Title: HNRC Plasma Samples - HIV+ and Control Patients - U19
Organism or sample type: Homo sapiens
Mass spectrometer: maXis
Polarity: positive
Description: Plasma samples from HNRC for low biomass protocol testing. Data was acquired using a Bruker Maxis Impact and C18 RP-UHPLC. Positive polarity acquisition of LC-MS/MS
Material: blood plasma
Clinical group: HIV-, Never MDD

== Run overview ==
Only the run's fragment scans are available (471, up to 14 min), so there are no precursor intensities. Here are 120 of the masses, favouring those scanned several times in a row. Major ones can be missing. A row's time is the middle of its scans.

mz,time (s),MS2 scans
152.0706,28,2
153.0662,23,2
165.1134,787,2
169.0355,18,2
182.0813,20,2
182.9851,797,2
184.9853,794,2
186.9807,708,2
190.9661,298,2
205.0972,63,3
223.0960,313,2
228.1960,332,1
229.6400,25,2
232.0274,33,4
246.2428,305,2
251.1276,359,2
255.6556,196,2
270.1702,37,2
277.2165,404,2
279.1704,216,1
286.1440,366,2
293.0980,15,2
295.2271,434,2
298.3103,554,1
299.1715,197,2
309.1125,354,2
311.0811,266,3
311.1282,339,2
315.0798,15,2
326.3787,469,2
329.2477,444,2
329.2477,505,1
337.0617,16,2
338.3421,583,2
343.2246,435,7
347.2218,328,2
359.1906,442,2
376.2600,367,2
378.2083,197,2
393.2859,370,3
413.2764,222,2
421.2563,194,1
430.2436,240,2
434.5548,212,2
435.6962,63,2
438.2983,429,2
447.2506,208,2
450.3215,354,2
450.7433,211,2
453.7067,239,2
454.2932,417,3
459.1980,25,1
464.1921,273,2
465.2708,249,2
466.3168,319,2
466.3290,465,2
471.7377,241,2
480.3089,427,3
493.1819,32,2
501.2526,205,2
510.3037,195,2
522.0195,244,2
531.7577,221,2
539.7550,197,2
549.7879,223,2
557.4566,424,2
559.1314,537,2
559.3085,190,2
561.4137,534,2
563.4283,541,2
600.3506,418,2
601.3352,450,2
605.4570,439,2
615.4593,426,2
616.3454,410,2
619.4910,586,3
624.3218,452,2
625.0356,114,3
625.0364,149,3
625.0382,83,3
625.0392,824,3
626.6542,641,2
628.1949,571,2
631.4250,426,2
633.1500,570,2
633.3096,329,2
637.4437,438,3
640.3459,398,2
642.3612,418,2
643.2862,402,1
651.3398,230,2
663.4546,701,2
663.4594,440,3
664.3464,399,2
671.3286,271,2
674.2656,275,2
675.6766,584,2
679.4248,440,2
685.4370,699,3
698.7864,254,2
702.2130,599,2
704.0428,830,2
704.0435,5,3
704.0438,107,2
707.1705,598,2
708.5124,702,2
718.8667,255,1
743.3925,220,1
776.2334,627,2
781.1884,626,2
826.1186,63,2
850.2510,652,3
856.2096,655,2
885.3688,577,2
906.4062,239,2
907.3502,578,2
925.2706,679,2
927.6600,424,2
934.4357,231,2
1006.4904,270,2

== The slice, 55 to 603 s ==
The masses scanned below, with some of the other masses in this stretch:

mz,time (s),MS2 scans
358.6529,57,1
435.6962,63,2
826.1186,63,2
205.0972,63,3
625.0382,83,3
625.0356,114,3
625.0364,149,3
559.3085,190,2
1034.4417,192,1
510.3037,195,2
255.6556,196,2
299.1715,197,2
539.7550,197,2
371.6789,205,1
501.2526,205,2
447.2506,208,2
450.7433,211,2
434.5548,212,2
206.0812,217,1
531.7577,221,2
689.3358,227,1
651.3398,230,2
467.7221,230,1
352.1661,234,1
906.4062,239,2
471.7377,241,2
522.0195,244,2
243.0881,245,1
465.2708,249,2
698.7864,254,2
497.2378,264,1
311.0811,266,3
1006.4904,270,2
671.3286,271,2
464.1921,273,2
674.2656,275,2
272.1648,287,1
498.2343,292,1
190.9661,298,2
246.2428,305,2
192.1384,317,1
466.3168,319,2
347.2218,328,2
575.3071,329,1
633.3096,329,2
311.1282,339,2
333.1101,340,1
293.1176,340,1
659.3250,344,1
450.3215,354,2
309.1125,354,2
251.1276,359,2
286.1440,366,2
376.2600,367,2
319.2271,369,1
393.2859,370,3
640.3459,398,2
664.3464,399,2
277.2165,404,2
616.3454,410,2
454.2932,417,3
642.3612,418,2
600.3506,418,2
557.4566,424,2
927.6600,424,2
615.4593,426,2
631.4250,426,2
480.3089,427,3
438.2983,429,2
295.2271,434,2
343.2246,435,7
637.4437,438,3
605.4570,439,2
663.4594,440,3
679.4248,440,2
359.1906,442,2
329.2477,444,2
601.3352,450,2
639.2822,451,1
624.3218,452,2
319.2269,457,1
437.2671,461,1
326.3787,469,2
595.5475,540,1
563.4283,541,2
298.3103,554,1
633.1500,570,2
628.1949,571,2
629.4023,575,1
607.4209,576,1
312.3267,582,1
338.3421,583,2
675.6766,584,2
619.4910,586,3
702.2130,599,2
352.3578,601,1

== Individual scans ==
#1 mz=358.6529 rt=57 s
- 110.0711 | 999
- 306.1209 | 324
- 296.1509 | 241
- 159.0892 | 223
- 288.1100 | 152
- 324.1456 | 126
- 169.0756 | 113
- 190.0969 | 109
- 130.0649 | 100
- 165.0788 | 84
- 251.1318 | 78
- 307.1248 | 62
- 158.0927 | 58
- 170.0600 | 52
By mass alone: 158.0927 C6H12N3O2+, 130.0649 C9H8N+, 110.0711 C5H8N3+. Often a marker: 110.0711 (histidine immonium); isomers are possible.

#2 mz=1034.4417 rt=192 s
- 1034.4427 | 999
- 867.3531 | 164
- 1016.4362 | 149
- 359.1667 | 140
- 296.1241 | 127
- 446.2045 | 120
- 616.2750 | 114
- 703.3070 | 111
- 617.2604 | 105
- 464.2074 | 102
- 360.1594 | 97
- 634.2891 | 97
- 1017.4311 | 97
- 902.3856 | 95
Ion formula probably C44H64N11O18+.

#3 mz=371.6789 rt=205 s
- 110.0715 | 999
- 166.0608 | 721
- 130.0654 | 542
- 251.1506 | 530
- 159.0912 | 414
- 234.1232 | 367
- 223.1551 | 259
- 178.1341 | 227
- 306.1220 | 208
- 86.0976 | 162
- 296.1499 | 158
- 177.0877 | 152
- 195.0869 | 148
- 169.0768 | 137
By mass alone: 169.0768 C11H9N2+, 159.0912 C10H11N2+, 130.0654 C9H8N+, 110.0715 C5H8N3+. Often a marker: 159.0912 (tryptophan immonium), 130.0654 (indole methylene), 110.0715 (histidine immonium); isomers are possible.

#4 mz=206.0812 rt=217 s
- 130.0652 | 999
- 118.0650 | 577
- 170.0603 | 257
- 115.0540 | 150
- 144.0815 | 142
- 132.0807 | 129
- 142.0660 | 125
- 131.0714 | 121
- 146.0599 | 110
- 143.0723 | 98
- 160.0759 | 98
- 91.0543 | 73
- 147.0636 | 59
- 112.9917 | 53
Assigned ions: 170.0603 C11H8NO+, 130.0652 C9H8N+, 118.0650 C8H8N+, 115.0540 C9H7+. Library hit: Indolelactic acid; C11H11NO3; [M+H]+; O=C(O)C(O)Cc1c[nH]c2ccccc12.

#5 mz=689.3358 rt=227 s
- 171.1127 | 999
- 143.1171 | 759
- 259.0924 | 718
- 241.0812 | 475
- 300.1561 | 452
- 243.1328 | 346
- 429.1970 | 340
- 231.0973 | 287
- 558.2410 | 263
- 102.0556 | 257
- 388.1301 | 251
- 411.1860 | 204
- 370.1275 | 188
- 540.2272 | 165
C29H49N6O13+; most likely C29H48N6O13 as [M+H]+. No structure assigned.

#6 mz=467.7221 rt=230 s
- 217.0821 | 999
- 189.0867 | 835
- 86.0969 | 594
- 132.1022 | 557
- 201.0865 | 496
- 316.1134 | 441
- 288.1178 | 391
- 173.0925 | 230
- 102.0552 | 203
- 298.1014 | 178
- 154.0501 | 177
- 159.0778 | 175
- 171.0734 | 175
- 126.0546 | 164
By mass alone: 173.0925 C7H13N2O3+, 154.0501 C7H8NO3+, 132.1022 C6H14NO2+, 102.0552 C4H8NO2+, 86.0969 C5H12N+. Often a marker: 86.0969 (leucine or isoleucine immonium); isomers are possible.

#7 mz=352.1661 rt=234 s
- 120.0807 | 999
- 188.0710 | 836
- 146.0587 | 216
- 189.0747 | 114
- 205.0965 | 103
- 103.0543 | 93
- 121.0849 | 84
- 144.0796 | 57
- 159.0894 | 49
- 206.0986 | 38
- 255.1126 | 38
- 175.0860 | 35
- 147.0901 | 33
[M+H]+ of H-phe-trp-oh (C20H21N3O3); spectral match. c1cccc2c(CC(NC(=O)C(N)Cc3ccccc3)C(=O)O)c[nH]c12

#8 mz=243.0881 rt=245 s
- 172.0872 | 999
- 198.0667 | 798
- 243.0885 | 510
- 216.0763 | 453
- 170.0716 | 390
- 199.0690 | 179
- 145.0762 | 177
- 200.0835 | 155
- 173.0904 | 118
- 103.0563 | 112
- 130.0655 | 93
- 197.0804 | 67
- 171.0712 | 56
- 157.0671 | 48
[M+H]+, C12H10N4O2, Cc1cc2nc3[nH]c(=O)[nH]c(=O)c3nc2cc1C, lumichrome [level 2]

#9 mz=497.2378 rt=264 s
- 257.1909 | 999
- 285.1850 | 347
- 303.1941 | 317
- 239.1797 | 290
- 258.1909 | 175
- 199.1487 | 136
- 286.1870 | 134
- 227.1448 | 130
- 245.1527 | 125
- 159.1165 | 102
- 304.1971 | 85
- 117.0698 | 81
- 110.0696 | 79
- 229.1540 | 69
Assigned ions: 285.1850 C19H25O2+, 257.1909 C18H25O+, 239.1797 C18H23+. C25H37O10+; most likely C25H36O10 as [M+H]+. No structure assigned.

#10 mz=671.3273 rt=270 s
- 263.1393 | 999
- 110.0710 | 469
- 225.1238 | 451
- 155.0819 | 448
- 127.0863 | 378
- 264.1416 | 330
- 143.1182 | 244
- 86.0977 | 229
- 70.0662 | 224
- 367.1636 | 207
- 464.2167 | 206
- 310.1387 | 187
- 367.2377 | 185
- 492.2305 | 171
Fragments: 225.1238 C11H17N2O3+, 110.0710 C5H8N3+. Ion C36H41F2N8O3+; neutral C36H40F2N8O3, RDBE 20; structure open.

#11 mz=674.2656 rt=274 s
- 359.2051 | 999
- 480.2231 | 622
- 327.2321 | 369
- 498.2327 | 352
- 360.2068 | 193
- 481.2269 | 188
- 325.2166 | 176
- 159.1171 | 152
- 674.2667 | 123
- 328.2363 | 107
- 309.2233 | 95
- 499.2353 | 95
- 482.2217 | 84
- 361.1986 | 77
Neutral losses: C6H8O6 to 498.2327. By mass alone: 159.1171 C12H15+.

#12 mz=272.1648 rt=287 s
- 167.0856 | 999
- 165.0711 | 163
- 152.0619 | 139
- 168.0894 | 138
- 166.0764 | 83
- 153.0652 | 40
[M+H]+ of Diphenhydramine-N-oxide (C17H21NO2); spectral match. C(COC(c1ccccc1)c1ccccc1)[N+](C)(C)[O-]

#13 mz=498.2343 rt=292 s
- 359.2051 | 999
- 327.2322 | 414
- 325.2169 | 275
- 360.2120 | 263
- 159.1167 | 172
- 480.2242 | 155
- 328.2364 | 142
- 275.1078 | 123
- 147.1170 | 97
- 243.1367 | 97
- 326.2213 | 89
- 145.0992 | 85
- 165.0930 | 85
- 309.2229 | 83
Neutral losses: H2O to 480.2242. By mass alone: 159.1167 C12H15+, 147.1170 C11H15+.

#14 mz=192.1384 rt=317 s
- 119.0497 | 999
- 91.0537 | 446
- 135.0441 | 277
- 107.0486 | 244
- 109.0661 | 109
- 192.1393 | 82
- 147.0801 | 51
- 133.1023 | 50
Fragments: 147.0801 C10H11O+, 119.0497 C8H7O+, 107.0486 C7H7O+, 91.0537 C7H7+. Composition C12H18NO+; not identified further.

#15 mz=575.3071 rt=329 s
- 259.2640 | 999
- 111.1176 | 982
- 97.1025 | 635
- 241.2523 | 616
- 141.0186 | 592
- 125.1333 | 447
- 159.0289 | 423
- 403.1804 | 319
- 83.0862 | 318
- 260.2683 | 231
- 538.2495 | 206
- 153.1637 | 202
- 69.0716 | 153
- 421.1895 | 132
By mass alone: 159.0289 C6H7O5+, 153.1637 C11H21+, 141.0186 C6H5O4+, 111.1176 C8H15+, 83.0862 C6H11+.

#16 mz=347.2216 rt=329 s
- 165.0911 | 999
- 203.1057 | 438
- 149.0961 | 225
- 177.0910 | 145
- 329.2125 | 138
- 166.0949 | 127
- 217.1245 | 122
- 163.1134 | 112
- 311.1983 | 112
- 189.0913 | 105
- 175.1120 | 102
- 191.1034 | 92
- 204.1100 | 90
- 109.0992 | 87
By mass alone: 149.0961 C10H13O+.

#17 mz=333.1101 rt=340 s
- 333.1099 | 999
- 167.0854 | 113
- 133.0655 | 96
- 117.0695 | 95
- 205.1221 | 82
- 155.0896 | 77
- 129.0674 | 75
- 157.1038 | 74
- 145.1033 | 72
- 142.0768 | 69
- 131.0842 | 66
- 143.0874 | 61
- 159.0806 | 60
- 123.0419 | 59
Composition C19H18NaO4+; not identified further. This ion alone may not settle the call.

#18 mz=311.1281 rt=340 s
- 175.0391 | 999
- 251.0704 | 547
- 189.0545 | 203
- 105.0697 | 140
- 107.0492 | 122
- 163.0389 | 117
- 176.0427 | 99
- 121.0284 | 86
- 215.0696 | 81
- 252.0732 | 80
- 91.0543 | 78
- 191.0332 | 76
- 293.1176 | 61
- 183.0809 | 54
Fragments: 251.0704 C16H11O3+, 175.0391 C10H7O3+. Composition C19H19O4+; not identified further.

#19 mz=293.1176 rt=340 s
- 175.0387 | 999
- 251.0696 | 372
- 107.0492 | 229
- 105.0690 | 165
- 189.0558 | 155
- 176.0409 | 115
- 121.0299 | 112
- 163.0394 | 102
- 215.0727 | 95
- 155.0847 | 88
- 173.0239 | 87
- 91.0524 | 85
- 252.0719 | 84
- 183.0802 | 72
Neutral losses: C3H6 to 251.0696. Peaks explained: 251.0696 C16H11O3+, 175.0387 C10H7O3+, 107.0492 C7H7O+, 105.0690 C8H9+. C19H17O3+; most likely C19H16O3 as [M+H]+. No structure assigned. Class: Coumarins and derivatives.
Possible structures (probability): 2-methyl-4-phenyl-3,4-dihydro-2H-pyrano[3,2-c]chromen-5-one, CC1CC(c2ccccc2)c2c(c3ccccc3oc2=O)O1 as [M+H]+, p=0.19; S,R-Warfarin alcohol, CC(O)CC(c1ccccc1)c1c(O)c2ccccc2oc1=O as [M+H-H2O]+, p=0.10; something else, p=0.71

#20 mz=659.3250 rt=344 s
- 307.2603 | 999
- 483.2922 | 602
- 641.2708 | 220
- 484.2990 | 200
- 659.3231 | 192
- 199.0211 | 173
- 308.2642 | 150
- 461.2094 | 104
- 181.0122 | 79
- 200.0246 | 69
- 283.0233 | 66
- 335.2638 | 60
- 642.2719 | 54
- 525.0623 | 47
Neutral losses: C6H8O6 to 483.2922. Fragment formulas: 483.2922 C24H44NaO8+, 307.2603 C18H36NaO2+, 199.0211 C6H8NaO6+. Ion formula probably C30H52NaO14+.

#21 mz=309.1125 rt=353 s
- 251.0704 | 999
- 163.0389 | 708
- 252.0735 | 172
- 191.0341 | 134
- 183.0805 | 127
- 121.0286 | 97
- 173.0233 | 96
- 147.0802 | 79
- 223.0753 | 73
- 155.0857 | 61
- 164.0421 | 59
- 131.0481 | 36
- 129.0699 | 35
Assigned product ions: 251.0704 C16H11O3+, 191.0341 C10H7O4+, 183.0805 C13H11O+, 163.0389 C9H7O3+. C19H17O4+; most likely C19H16O4 as [M+H]+. No structure assigned.

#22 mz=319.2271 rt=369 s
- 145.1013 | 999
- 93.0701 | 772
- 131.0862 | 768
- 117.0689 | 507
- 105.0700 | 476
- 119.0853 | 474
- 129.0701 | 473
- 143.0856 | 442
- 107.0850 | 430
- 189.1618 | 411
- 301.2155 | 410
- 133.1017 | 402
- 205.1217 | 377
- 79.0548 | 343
Assigned ions: 145.1013 C11H13+, 93.0701 C7H9+. Composition C20H31O3+; not identified further.

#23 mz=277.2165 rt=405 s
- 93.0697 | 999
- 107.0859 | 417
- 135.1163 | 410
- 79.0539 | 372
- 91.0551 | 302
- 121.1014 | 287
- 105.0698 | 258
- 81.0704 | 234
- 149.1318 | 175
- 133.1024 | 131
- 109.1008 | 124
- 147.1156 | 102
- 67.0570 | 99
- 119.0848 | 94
Composition C18H29O2+; not identified further.

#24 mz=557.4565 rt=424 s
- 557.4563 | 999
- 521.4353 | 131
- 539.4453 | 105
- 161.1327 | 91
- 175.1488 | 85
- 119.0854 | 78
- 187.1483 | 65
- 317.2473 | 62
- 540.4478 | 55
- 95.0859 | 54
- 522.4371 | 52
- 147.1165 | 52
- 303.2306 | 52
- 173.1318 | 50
Fragment formulas: 539.4453 C36H59O3+, 521.4353 C36H57O2+, 161.1327 C12H17+. Ion formula probably C36H61O4+.

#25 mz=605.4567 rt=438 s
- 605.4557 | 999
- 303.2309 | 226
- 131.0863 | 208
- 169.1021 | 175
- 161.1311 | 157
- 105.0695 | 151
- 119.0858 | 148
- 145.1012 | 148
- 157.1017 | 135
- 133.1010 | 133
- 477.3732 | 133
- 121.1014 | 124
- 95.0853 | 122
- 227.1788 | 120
Assigned ions: 303.2309 C20H31O2+, 169.1021 C13H13+, 131.0863 C10H11+. Composition C40H61O4+; not identified further.

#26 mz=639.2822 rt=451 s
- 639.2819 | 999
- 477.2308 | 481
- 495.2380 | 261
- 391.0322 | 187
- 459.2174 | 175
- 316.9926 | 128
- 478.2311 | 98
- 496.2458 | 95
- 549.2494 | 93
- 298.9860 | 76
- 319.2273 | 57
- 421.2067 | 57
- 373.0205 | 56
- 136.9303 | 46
Neutral losses: C6H10O5 to 477.2308, C6H12O6 to 459.2174.

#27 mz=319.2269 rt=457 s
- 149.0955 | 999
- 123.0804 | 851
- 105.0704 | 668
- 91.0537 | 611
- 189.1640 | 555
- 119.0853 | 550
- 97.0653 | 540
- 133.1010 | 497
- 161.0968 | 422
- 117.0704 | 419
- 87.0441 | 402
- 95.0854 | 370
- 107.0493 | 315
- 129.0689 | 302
Fragments: 149.0955 C10H13O+, 123.0804 C8H11O+, 105.0704 C8H9+. Probably FA 20:5;O, C20H30O3, as [M+H]+.

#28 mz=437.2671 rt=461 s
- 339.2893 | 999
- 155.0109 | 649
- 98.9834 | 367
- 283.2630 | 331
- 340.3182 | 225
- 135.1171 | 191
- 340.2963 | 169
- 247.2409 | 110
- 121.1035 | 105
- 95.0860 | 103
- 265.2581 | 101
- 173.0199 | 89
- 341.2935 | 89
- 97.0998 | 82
C21H42O7P+; most likely C21H41O7P as [M+H]+. No structure assigned. Class: Glycerophospholipids.

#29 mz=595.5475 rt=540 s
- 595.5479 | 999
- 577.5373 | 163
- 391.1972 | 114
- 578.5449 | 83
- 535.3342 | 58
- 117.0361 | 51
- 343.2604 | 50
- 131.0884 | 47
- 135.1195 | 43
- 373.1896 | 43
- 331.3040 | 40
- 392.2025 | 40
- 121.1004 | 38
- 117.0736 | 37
Neutral losses: H2O to 577.5373.

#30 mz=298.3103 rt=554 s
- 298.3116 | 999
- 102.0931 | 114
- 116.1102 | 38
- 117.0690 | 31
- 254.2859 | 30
Composition C19H40NO+; not identified further.

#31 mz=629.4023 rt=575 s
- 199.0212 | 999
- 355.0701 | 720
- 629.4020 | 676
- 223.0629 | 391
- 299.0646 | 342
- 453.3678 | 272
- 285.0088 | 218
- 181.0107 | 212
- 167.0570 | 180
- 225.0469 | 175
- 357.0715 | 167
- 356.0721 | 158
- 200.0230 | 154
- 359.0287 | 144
Reads as siloxane background ion.

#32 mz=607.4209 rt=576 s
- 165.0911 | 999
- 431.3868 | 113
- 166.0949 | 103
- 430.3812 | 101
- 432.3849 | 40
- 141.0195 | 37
Neutral losses: C6H8O6 to 431.3868. C35H59O8+; most likely C35H58O8 as [M+H]+. No structure assigned.
Possible structures for C35H58O8 [M+H]+ (probability): Cc1c(C)c2c(c(C)c1OC1OC(C(=O)O)C(O)C(O)C1O)CCC(C)(CCCC(C)CCCC(C)CCCC(C)C)O2 (in silico), p=0.20; something else, p=0.80

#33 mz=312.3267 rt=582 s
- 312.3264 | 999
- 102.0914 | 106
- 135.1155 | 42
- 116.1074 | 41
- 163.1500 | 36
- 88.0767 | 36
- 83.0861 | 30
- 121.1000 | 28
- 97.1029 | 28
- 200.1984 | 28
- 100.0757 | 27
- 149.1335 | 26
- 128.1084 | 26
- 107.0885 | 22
Assigned product ions: 116.1074 C6H14NO+, 102.0914 C5H12NO+, 88.0767 C4H10NO+, 83.0861 C6H11+. C20H42NO+; most likely C20H41NO as [M+H]+. No structure assigned.
Possible structures for C20H41NO [M+H]+ (probability): Icosanamide, CCCCCCCCCCCCCCCCCCCC(N)=O, p=0.13; something else, p=0.87

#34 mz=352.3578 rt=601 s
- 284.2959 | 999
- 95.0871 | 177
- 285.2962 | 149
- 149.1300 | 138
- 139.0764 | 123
Composition C23H46NO+; not identified further.
Possible structures for C23H45NO [M+H]+ (probability): N-cyclopentyloctadecanamide, CCCCCCCCCCCCCCCCCC(=O)NC1CCCC1, p=0.11; something else, p=0.89

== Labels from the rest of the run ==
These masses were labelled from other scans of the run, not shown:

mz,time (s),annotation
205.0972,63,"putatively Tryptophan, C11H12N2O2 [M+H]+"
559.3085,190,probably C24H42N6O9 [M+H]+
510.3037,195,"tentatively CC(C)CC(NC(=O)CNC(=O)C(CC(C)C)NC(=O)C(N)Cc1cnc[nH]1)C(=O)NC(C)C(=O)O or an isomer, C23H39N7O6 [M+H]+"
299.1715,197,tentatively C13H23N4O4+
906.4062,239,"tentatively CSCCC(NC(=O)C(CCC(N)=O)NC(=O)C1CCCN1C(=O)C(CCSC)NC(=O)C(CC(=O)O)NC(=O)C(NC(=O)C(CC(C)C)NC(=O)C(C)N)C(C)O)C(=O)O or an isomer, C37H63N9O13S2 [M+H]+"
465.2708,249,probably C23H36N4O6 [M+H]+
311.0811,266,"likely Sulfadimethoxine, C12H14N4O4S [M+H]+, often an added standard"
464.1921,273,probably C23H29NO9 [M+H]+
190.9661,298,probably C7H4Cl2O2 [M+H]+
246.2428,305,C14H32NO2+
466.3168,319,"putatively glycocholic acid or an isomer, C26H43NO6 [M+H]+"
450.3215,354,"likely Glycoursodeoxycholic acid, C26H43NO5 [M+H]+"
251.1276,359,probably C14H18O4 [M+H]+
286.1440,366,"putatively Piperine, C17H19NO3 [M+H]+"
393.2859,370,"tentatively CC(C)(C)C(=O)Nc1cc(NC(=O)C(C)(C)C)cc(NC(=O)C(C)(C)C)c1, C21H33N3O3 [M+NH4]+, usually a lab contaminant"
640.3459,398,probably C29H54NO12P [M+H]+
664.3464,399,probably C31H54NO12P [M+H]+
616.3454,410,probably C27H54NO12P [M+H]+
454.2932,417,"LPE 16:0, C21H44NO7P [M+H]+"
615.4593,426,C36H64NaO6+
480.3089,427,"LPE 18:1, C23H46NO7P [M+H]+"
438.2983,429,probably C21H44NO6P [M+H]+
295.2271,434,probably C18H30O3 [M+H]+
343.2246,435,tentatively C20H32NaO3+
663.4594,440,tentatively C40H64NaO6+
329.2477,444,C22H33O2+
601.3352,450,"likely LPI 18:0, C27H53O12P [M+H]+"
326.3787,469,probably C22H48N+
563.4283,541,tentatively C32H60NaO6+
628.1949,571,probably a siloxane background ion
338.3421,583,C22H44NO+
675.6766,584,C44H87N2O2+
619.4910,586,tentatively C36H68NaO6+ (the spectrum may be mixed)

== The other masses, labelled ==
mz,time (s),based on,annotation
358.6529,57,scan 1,unlabelled
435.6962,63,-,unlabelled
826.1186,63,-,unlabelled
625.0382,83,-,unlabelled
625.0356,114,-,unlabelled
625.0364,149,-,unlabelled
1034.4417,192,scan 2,tentatively C44H64N11O18+
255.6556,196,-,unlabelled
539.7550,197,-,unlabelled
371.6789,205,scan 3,unlabelled
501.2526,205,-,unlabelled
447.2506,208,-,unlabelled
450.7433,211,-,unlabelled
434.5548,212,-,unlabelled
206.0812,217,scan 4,"putatively Indolelactic acid, C11H11NO3 [M+H]+"
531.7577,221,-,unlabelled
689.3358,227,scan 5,probably C29H48N6O13 [M+H]+
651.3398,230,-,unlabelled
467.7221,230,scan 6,unlabelled
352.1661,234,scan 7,"putatively H-phe-trp-oh, C20H21N3O3 [M+H]+"
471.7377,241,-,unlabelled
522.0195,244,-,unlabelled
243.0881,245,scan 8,"putatively lumichrome, C12H10N4O2 [M+H]+"
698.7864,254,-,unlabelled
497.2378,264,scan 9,probably C25H36O10 [M+H]+
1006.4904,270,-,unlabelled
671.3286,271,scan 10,C36H41F2N8O3+
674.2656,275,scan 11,unlabelled
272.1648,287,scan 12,"putatively Diphenhydramine-N-oxide, C17H21NO2 [M+H]+"
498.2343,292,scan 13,unlabelled
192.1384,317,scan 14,C12H18NO+
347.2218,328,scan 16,unlabelled
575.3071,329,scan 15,unlabelled
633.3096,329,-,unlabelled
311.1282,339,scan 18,C19H19O4+
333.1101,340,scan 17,probably C19H18NaO4+
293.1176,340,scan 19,probably C19H16O3 [M+H]+
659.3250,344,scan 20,tentatively C30H52NaO14+
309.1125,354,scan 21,probably C19H16O4 [M+H]+
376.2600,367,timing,"probably [M+H]+ of the molecule that gives 393.2859 (C21H33N3O3), usually a lab contaminant"
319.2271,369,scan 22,C20H31O3+
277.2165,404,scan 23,C18H29O2+
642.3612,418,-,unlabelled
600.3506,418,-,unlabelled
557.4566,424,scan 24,tentatively C36H61O4+
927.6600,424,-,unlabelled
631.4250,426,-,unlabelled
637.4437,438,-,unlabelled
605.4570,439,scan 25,C40H61O4+
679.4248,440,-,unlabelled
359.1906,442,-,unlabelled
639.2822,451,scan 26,unlabelled
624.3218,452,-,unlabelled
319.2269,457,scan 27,"likely FA 20:5;O, C20H30O3 [M+H]+"
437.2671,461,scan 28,probably C21H41O7P [M+H]+
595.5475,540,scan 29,unlabelled
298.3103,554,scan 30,probably C19H40NO+
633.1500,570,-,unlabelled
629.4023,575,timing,probably [M+Na]+ of the molecule that gives 607.4209 (C35H58O8)
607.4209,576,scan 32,probably C35H58O8 [M+H]+
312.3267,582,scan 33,probably C20H41NO [M+H]+
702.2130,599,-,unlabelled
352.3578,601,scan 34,C23H46NO+

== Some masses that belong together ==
- At 370 s, 2 masses probably come from one molecule, tentatively CC(C)(C)C(=O)Nc1cc(NC(=O)C(C)(C)C)cc(NC(=O)C(C)(C)C)c1 (C21H33N3O3), usually a lab contaminant: 393.2859 [M+NH4]+ and 376.2600 [M+H]+.
- At 576 s, 2 masses probably come from one molecule, C35H58O8: 607.4209 [M+H]+ and 629.4023 [M+Na]+.